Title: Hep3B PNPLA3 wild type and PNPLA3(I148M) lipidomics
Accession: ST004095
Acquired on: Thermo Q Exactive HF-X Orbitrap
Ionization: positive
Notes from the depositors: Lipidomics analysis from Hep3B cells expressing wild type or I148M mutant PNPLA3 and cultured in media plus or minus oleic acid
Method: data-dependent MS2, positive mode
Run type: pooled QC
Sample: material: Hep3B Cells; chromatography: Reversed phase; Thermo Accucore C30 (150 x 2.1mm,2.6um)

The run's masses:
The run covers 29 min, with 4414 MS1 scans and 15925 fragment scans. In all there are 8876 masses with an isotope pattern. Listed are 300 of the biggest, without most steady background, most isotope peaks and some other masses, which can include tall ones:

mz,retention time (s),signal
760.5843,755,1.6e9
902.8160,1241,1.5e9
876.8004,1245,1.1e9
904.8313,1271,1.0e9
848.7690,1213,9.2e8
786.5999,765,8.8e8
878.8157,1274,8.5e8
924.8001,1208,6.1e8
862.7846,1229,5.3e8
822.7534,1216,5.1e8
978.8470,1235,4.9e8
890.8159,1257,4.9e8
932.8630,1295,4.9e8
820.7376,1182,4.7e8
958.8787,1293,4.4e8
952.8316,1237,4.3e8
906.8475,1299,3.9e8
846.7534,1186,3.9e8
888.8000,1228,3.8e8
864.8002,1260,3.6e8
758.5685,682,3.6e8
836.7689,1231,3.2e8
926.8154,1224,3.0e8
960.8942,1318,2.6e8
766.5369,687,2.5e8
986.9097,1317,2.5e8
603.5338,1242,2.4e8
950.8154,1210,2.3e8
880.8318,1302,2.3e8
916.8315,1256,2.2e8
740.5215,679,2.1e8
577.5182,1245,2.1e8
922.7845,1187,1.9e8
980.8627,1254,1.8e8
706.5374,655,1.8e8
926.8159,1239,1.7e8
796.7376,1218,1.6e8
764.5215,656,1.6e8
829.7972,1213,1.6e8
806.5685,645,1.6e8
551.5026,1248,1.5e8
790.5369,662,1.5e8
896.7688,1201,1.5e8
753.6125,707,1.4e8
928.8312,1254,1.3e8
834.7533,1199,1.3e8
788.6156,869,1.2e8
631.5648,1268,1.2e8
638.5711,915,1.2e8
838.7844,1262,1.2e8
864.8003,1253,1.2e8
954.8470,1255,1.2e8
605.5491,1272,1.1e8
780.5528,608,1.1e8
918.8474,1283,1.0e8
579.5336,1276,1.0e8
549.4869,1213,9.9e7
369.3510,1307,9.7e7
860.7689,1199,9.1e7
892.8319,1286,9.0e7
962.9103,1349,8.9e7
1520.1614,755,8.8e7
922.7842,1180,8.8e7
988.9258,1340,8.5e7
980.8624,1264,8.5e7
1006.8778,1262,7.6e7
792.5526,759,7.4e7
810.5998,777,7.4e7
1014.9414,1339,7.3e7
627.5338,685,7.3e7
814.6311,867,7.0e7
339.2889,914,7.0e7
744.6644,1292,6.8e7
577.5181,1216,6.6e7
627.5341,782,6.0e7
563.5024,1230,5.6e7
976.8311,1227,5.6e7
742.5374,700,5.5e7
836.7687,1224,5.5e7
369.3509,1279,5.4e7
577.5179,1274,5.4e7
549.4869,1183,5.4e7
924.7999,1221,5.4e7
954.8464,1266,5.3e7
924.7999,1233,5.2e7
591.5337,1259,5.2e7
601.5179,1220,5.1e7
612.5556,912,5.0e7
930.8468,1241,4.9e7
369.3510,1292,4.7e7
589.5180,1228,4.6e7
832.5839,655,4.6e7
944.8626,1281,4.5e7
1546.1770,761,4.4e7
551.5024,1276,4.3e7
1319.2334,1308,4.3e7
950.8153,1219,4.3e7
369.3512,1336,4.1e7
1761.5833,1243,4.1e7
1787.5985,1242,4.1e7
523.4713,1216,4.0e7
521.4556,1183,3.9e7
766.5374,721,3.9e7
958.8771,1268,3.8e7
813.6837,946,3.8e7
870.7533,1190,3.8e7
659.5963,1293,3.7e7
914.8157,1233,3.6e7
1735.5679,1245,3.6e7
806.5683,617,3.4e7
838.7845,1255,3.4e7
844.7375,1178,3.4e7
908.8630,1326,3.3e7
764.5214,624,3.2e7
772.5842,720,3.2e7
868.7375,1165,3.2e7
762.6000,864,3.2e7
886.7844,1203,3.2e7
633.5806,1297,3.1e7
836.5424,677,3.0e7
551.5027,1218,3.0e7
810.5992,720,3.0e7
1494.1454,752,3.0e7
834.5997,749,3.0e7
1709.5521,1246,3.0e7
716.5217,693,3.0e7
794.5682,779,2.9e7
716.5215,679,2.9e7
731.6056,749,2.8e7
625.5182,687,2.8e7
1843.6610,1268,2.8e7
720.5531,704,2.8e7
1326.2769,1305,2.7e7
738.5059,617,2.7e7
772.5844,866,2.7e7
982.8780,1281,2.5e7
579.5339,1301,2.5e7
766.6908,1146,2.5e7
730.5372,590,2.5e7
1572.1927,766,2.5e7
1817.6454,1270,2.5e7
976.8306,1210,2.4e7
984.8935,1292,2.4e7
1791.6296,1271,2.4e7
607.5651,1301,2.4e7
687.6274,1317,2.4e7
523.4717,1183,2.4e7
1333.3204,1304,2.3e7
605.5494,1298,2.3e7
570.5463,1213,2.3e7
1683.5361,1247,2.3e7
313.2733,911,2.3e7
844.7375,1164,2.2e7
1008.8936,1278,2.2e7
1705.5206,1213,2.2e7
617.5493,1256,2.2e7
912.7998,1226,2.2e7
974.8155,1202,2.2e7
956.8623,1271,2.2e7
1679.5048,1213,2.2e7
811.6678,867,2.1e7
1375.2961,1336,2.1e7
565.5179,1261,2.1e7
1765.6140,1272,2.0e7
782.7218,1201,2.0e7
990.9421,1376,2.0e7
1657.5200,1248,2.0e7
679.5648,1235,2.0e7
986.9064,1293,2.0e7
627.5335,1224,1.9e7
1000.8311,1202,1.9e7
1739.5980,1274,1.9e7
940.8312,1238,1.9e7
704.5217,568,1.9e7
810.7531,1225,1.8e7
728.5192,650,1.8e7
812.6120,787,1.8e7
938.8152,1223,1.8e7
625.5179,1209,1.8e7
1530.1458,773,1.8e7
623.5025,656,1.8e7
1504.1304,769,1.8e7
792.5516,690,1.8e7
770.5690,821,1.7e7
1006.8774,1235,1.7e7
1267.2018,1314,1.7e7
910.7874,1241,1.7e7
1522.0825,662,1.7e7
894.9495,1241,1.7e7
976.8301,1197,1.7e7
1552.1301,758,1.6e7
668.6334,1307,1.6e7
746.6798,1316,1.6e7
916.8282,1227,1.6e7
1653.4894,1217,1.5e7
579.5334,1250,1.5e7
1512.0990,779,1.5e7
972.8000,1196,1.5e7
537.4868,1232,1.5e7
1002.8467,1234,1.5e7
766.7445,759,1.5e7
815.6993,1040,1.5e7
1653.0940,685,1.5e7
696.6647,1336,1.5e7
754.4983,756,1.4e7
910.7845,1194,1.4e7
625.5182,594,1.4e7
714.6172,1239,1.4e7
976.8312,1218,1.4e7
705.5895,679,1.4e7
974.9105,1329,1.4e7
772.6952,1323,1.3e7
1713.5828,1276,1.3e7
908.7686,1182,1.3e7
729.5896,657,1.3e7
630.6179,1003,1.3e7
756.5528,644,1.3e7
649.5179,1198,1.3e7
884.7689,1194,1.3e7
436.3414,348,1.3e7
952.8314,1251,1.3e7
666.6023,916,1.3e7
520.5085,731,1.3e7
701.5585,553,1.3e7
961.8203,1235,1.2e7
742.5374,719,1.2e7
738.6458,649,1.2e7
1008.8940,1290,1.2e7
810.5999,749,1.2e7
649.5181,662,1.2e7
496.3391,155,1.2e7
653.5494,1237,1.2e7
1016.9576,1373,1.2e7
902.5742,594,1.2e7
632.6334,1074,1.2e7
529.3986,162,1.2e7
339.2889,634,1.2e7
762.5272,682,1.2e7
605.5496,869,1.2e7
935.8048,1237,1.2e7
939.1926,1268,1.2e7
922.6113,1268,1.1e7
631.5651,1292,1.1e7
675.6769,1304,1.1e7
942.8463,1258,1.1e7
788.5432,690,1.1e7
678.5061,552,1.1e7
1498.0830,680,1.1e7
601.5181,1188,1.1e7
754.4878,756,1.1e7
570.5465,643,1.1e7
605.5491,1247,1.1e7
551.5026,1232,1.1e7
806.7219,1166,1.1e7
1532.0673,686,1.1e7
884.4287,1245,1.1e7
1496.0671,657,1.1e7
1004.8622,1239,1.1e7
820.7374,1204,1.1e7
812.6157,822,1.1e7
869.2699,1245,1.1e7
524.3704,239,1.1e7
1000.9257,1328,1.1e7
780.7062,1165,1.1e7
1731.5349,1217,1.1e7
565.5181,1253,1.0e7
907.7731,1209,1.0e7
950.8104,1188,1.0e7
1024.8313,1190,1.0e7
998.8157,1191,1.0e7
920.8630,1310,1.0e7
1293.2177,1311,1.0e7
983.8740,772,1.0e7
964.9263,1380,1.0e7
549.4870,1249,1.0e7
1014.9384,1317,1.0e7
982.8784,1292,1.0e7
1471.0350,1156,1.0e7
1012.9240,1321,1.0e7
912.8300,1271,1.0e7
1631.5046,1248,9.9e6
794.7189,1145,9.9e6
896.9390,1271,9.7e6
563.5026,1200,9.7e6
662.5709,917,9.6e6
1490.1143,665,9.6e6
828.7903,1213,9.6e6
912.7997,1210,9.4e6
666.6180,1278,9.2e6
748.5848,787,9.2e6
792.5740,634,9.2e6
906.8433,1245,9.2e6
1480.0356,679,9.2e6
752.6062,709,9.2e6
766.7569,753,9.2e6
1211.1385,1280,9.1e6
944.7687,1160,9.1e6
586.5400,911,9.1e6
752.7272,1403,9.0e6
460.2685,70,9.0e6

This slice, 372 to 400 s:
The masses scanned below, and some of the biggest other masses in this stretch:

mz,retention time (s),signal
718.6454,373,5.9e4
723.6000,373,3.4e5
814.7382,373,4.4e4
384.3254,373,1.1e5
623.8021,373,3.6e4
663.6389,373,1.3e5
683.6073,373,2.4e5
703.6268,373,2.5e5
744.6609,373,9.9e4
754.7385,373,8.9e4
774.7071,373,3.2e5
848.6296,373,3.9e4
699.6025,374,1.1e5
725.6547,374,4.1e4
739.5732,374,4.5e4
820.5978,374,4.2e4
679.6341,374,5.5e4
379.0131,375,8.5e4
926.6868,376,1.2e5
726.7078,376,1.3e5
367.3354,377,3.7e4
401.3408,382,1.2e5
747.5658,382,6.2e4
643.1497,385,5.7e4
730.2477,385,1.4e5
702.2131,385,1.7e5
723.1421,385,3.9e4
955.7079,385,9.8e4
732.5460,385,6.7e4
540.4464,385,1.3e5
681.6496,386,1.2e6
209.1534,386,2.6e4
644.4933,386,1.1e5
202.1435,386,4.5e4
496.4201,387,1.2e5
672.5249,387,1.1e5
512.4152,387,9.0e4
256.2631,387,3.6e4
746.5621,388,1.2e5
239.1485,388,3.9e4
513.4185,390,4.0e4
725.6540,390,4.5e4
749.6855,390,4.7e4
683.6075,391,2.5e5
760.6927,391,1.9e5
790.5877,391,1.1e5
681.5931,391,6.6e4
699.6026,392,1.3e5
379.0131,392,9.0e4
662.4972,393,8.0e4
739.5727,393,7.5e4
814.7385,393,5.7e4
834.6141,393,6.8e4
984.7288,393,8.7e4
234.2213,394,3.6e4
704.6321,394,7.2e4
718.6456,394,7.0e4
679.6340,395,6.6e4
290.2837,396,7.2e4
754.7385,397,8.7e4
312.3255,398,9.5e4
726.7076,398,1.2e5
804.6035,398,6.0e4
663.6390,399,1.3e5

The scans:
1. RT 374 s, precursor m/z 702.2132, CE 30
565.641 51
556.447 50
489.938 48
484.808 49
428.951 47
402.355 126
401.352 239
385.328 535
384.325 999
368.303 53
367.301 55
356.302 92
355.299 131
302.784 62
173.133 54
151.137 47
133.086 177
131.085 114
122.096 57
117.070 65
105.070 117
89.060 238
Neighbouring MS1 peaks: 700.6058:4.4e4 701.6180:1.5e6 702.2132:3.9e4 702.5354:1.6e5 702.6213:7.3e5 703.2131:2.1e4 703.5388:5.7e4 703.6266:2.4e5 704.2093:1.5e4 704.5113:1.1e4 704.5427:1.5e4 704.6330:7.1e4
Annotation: No annotation. The spectrum may be mixed.

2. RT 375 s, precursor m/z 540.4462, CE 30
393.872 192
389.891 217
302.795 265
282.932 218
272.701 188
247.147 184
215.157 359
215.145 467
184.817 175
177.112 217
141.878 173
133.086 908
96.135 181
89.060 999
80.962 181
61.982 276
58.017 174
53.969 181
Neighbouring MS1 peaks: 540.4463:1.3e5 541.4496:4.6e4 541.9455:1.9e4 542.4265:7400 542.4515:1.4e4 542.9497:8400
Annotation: Tentative composition C28H62NO8+. The call may need more than this one scan. Some main peaks are unassigned, so the spectrum may be mixed.

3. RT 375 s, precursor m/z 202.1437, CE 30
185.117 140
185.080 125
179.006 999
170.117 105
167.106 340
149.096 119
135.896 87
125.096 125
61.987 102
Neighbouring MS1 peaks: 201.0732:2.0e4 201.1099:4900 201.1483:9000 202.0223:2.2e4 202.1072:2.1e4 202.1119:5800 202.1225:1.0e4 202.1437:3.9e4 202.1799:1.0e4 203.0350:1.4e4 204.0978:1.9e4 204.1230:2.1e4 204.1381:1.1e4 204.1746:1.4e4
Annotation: Ion C10H20NO3+, likely [M+NH4]+ of C10H16O3; structure open. The spectrum may be mixed.

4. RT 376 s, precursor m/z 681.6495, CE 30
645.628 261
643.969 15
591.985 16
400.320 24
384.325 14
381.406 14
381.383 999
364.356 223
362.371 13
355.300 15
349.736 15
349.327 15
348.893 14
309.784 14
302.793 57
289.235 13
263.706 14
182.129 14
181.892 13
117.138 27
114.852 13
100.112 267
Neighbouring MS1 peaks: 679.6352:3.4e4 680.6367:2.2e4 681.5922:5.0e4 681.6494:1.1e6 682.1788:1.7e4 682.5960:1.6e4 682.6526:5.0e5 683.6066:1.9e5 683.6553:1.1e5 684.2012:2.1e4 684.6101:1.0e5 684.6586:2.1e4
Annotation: Composition C42H85N2O4+; not identified further.

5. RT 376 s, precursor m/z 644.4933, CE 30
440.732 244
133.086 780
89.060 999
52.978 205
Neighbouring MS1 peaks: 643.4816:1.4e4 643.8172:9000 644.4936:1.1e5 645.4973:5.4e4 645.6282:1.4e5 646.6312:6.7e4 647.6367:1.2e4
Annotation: Ion C32H70NO11+, likely [M+NH4]+ of C32H66O11; structure open. Likely class: Organooxygen compounds.
Peak formulas, by exact mass: 89.060 C4H9O2+; 133.086 C6H13O3+
Candidates for C32H66O11 [M+NH4]+, with the chance of each: CCCCCCCCCCCCOCCOCCOCCOCCOCCOCCOCCOCCOCCOCCO: 49%; CCCCCCOCCOCCOCCOCCOCCOCCOCCOCCOCCOCCOCCCCCC: 9%; CCCCCCCOCCOCCOCCOCCOCCOCCOCCOCCOCCOCCOCCCCC: 7%; not listed: 35%

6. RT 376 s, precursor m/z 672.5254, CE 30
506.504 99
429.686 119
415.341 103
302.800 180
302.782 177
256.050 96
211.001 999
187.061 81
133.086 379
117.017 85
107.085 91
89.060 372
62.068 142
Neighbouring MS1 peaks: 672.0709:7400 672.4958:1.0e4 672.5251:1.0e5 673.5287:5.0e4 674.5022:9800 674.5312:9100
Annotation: Not annotated.

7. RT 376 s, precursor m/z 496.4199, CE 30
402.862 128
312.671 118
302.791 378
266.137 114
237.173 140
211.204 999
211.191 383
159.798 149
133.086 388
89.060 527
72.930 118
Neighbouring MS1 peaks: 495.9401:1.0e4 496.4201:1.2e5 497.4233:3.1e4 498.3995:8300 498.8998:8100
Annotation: Unassigned.

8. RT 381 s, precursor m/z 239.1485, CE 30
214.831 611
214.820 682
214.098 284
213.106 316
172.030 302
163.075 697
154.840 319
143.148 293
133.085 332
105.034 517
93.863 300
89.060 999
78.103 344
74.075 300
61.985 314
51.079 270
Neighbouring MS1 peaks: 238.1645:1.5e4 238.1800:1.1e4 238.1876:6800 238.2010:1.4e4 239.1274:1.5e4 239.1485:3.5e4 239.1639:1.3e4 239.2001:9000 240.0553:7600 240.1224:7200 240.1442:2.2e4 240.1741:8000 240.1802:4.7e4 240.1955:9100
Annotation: Tentative composition C10H23O6+. The call may need more than this one scan. Some main peaks are unassigned, so the spectrum may be mixed. The spectrum may be mixed.

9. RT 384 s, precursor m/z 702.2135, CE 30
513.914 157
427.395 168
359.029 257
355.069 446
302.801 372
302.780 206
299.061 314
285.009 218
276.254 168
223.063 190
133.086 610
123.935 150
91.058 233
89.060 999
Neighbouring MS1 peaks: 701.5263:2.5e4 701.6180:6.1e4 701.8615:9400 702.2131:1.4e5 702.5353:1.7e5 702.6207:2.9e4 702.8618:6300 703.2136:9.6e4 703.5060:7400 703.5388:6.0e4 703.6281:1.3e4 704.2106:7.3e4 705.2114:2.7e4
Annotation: No annotation. The spectrum may be mixed.

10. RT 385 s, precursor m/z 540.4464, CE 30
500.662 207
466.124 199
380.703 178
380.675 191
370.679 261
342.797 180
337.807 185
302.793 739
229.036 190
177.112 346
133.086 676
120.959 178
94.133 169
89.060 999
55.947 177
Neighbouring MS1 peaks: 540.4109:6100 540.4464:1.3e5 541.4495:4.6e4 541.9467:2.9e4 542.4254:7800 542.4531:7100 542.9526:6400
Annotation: Tentative composition C28H62NO8+. The call may need more than this one scan. Some main peaks are unassigned, so the spectrum may be mixed.

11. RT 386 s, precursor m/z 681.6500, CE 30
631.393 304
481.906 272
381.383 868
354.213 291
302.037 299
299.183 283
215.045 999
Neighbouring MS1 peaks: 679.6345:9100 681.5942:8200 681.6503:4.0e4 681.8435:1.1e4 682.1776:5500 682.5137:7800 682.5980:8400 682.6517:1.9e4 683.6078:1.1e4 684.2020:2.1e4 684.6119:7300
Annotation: Composition C42H85N2O4+; not identified further. A better scan would help confirm this.

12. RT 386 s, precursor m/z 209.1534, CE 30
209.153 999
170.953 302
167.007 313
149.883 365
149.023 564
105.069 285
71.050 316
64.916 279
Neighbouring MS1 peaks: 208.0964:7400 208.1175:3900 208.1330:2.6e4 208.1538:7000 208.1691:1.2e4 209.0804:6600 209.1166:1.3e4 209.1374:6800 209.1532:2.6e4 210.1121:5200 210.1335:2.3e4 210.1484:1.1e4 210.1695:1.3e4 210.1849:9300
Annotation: Tentative composition C13H21O2+.

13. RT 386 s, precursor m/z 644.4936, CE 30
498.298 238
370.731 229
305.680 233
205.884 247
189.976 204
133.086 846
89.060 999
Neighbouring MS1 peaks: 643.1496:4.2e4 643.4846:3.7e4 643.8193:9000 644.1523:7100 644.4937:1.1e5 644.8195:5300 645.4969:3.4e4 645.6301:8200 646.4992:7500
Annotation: [M+NH4]+ of C32H66O11; a weak lead is CCCCCCCCCCCCOCCOCCOCCOCCOCCOCCOCCOCCOCCOCCO or something close to it. Likely class: Organooxygen compounds.
Peak formulas, by exact mass: 89.060 C4H9O2+; 133.086 C6H13O3+

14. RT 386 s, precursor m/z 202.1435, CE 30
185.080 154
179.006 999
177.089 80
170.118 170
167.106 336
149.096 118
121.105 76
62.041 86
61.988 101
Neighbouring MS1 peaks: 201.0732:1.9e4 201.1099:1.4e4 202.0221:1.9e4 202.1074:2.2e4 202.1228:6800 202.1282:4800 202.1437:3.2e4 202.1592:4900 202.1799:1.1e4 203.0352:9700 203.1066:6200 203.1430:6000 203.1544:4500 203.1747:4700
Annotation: Ion C10H20NO3+, likely [M+NH4]+ of C10H16O3; structure open. The spectrum may be mixed.

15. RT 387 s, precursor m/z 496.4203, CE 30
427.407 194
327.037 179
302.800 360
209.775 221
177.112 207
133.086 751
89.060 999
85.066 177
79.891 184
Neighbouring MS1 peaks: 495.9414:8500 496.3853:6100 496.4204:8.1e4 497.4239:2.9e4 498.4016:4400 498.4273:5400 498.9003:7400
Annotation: Tentative composition C26H58NO7+. The call may need more than this one scan.
Peak formulas, by exact mass: 85.066 C5H9O+
Candidates for C26H54O7 [M+NH4]+, with the chance of each: 3,6,9,12,15,18-Hexaoxadotriacontan-1-ol, CCCCCCCCCCCCCCOCCOCCOCCOCCOCCOCCO: 20%; CCCCCCCCCCCCC(C)OCCOCCOCCOCCOCCOCCO (in silico): 3%; not listed: 77%

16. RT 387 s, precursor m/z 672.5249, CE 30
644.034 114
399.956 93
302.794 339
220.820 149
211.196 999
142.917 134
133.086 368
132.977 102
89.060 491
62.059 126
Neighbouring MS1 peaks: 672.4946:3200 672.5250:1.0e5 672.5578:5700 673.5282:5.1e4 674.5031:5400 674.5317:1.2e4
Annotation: Tentative composition C34H74NO11+. Some main peaks are unassigned, so the spectrum may be mixed.

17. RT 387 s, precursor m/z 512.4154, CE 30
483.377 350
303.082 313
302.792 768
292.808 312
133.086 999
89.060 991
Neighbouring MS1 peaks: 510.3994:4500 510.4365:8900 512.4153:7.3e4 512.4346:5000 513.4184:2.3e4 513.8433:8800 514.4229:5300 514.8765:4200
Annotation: Tentative composition C26H58NO8+.
Peak formulas, by exact mass: 89.060 C4H9O2+; 133.086 C6H13O3+
Candidates for C26H54O8 [M+NH4]+, with the chance of each: Dodecylheptaglycol, CCCCCCCCCCCCOCCOCCOCCOCCOCCOCCOCCO: 30%; CCCCCCOCCOCCOCCOCCOCCOCCOCCOCCCCCC: 7%; CCCCCCCOCCOCCOCCOCCOCCOCCOCCOCCCCC: 5%; not listed: 58%

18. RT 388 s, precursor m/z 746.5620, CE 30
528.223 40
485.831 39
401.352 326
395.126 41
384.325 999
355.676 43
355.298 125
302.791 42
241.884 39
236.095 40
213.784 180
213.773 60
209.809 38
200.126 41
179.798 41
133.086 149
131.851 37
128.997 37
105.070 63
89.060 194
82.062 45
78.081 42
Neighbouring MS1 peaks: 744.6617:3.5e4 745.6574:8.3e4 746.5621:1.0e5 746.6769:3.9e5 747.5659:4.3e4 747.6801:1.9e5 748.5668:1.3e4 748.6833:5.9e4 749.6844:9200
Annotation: No annotation. The spectrum may be mixed.

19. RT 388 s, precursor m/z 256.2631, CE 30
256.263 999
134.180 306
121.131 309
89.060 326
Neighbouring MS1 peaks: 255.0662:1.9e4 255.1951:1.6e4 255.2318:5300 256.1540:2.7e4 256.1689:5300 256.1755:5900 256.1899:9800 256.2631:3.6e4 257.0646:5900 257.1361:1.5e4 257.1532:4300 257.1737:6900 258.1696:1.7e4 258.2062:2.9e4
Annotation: Tentative composition C16H34NO+. Another ion of the same compound would help confirm this. The spectrum may be mixed.

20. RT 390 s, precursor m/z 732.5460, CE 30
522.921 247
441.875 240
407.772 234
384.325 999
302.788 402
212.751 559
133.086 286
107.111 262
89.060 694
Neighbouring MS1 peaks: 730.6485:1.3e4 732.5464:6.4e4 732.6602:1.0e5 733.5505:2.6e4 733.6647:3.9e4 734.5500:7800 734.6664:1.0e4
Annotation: Tentative composition C36H78NO13+. The spectrum may be mixed.
Peak formulas, by exact mass: 89.060 C4H9O2+; 133.086 C6H13O3+
Candidates for C36H74O13 [M+NH4]+, with the chance of each: CCCCCCCCCCCCOCCOCCOCCOCCOCCOCCOCCOCCOCCOCCOCCOCCO: 39%; not listed: 61%

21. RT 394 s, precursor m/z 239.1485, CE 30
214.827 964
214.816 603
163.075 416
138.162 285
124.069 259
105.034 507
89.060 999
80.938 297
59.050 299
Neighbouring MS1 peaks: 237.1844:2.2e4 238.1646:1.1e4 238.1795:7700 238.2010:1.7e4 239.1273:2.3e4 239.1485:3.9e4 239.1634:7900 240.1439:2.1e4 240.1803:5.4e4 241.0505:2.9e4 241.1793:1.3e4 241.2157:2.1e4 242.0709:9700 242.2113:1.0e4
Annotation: Tentative composition C10H23O6+. The call may need more than this one scan. Some main peaks are unassigned, so the spectrum may be mixed.

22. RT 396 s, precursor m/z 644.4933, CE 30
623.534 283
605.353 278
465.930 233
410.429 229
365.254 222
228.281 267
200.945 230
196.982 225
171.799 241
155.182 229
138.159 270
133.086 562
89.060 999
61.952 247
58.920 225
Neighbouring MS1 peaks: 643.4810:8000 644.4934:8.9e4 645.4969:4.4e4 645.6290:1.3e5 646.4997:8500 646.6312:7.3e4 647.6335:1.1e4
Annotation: Ion C32H70NO11+, likely [M+NH4]+ of C32H66O11; structure open. Some main peaks are unassigned, so the spectrum may be mixed.

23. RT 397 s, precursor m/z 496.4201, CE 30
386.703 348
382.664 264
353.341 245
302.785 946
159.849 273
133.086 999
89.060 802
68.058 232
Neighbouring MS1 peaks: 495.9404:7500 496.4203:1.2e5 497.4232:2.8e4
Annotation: Tentative composition C26H58NO7+. Some main peaks are unassigned, so the spectrum may be mixed.

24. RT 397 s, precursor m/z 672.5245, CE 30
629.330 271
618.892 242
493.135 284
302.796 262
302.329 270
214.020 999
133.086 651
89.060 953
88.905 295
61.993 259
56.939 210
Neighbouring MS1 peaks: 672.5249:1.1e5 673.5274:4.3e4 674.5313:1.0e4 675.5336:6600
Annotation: Tentative composition C34H74NO11+.
Peak formulas, by exact mass: 89.060 C4H9O2+; 133.086 C6H13O3+; 214.020 C4H8NO9+

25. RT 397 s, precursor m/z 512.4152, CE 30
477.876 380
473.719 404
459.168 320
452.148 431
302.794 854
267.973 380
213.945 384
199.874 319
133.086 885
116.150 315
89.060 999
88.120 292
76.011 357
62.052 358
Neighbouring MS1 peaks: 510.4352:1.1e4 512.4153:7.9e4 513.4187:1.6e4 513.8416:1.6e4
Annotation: Tentative composition C26H58NO8+. Some main peaks are unassigned, so the spectrum may be mixed.

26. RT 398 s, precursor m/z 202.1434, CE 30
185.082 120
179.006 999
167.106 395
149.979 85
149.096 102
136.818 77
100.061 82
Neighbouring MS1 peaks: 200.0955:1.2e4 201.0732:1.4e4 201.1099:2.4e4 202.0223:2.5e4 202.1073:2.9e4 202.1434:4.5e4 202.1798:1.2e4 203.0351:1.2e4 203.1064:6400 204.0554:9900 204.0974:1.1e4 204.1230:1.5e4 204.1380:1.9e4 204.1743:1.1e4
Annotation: Tentative composition C10H20NO3+. The call may need more than this one scan. Some main peaks are unassigned, so the spectrum may be mixed. The spectrum may be mixed.

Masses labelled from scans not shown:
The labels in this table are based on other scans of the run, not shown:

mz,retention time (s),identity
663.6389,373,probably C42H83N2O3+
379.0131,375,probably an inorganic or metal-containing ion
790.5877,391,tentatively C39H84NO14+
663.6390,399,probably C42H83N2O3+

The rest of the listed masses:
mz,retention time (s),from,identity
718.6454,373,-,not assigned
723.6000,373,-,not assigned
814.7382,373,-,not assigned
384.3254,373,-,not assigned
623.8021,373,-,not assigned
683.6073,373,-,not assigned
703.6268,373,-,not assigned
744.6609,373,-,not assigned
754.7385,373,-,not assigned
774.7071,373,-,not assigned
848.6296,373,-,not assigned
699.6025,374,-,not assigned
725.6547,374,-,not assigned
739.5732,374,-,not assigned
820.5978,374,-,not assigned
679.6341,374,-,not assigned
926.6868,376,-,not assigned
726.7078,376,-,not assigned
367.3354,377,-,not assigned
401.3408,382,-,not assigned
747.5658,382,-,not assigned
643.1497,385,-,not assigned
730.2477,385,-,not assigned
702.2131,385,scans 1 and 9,not assigned
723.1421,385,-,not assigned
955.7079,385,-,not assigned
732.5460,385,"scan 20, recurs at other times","tentatively C36H78NO13+ (the spectrum may be mixed) (perhaps background, or a peak's tail)"
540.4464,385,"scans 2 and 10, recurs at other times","tentatively C28H62NO8+ (the spectrum may be mixed) (perhaps background, or a peak's tail)"
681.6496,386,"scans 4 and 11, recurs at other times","probably C42H85N2O4+ (perhaps background, or a peak's tail)"
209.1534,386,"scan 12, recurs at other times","tentatively C13H21O2+ (perhaps background, or a peak's tail)"
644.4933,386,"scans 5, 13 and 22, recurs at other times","tentatively CCCCCCCCCCCCOCCOCCOCCOCCOCCOCCOCCOCCOCCOCCO or an isomer, C32H66O11 [M+NH4]+, usually a lab contaminant (perhaps background, or a peak's tail)"
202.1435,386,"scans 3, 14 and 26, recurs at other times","probably C10H16O3 [M+NH4]+ (the spectrum may be mixed) (perhaps background, or a peak's tail)"
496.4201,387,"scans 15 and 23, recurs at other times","tentatively C26H58NO7+ (perhaps background, or a peak's tail)"
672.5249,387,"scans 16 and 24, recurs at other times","tentatively C34H74NO11+ (the spectrum may be mixed) (perhaps background, or a peak's tail)"
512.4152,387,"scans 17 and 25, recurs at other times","tentatively C26H58NO8+ (perhaps background, or a peak's tail)"
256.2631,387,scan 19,tentatively C16H34NO+ (the spectrum may be mixed)
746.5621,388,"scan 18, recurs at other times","not assigned (perhaps background, or a peak's tail)"
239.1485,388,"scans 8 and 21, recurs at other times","tentatively C10H23O6+ (the spectrum may be mixed) (perhaps background, or a peak's tail)"
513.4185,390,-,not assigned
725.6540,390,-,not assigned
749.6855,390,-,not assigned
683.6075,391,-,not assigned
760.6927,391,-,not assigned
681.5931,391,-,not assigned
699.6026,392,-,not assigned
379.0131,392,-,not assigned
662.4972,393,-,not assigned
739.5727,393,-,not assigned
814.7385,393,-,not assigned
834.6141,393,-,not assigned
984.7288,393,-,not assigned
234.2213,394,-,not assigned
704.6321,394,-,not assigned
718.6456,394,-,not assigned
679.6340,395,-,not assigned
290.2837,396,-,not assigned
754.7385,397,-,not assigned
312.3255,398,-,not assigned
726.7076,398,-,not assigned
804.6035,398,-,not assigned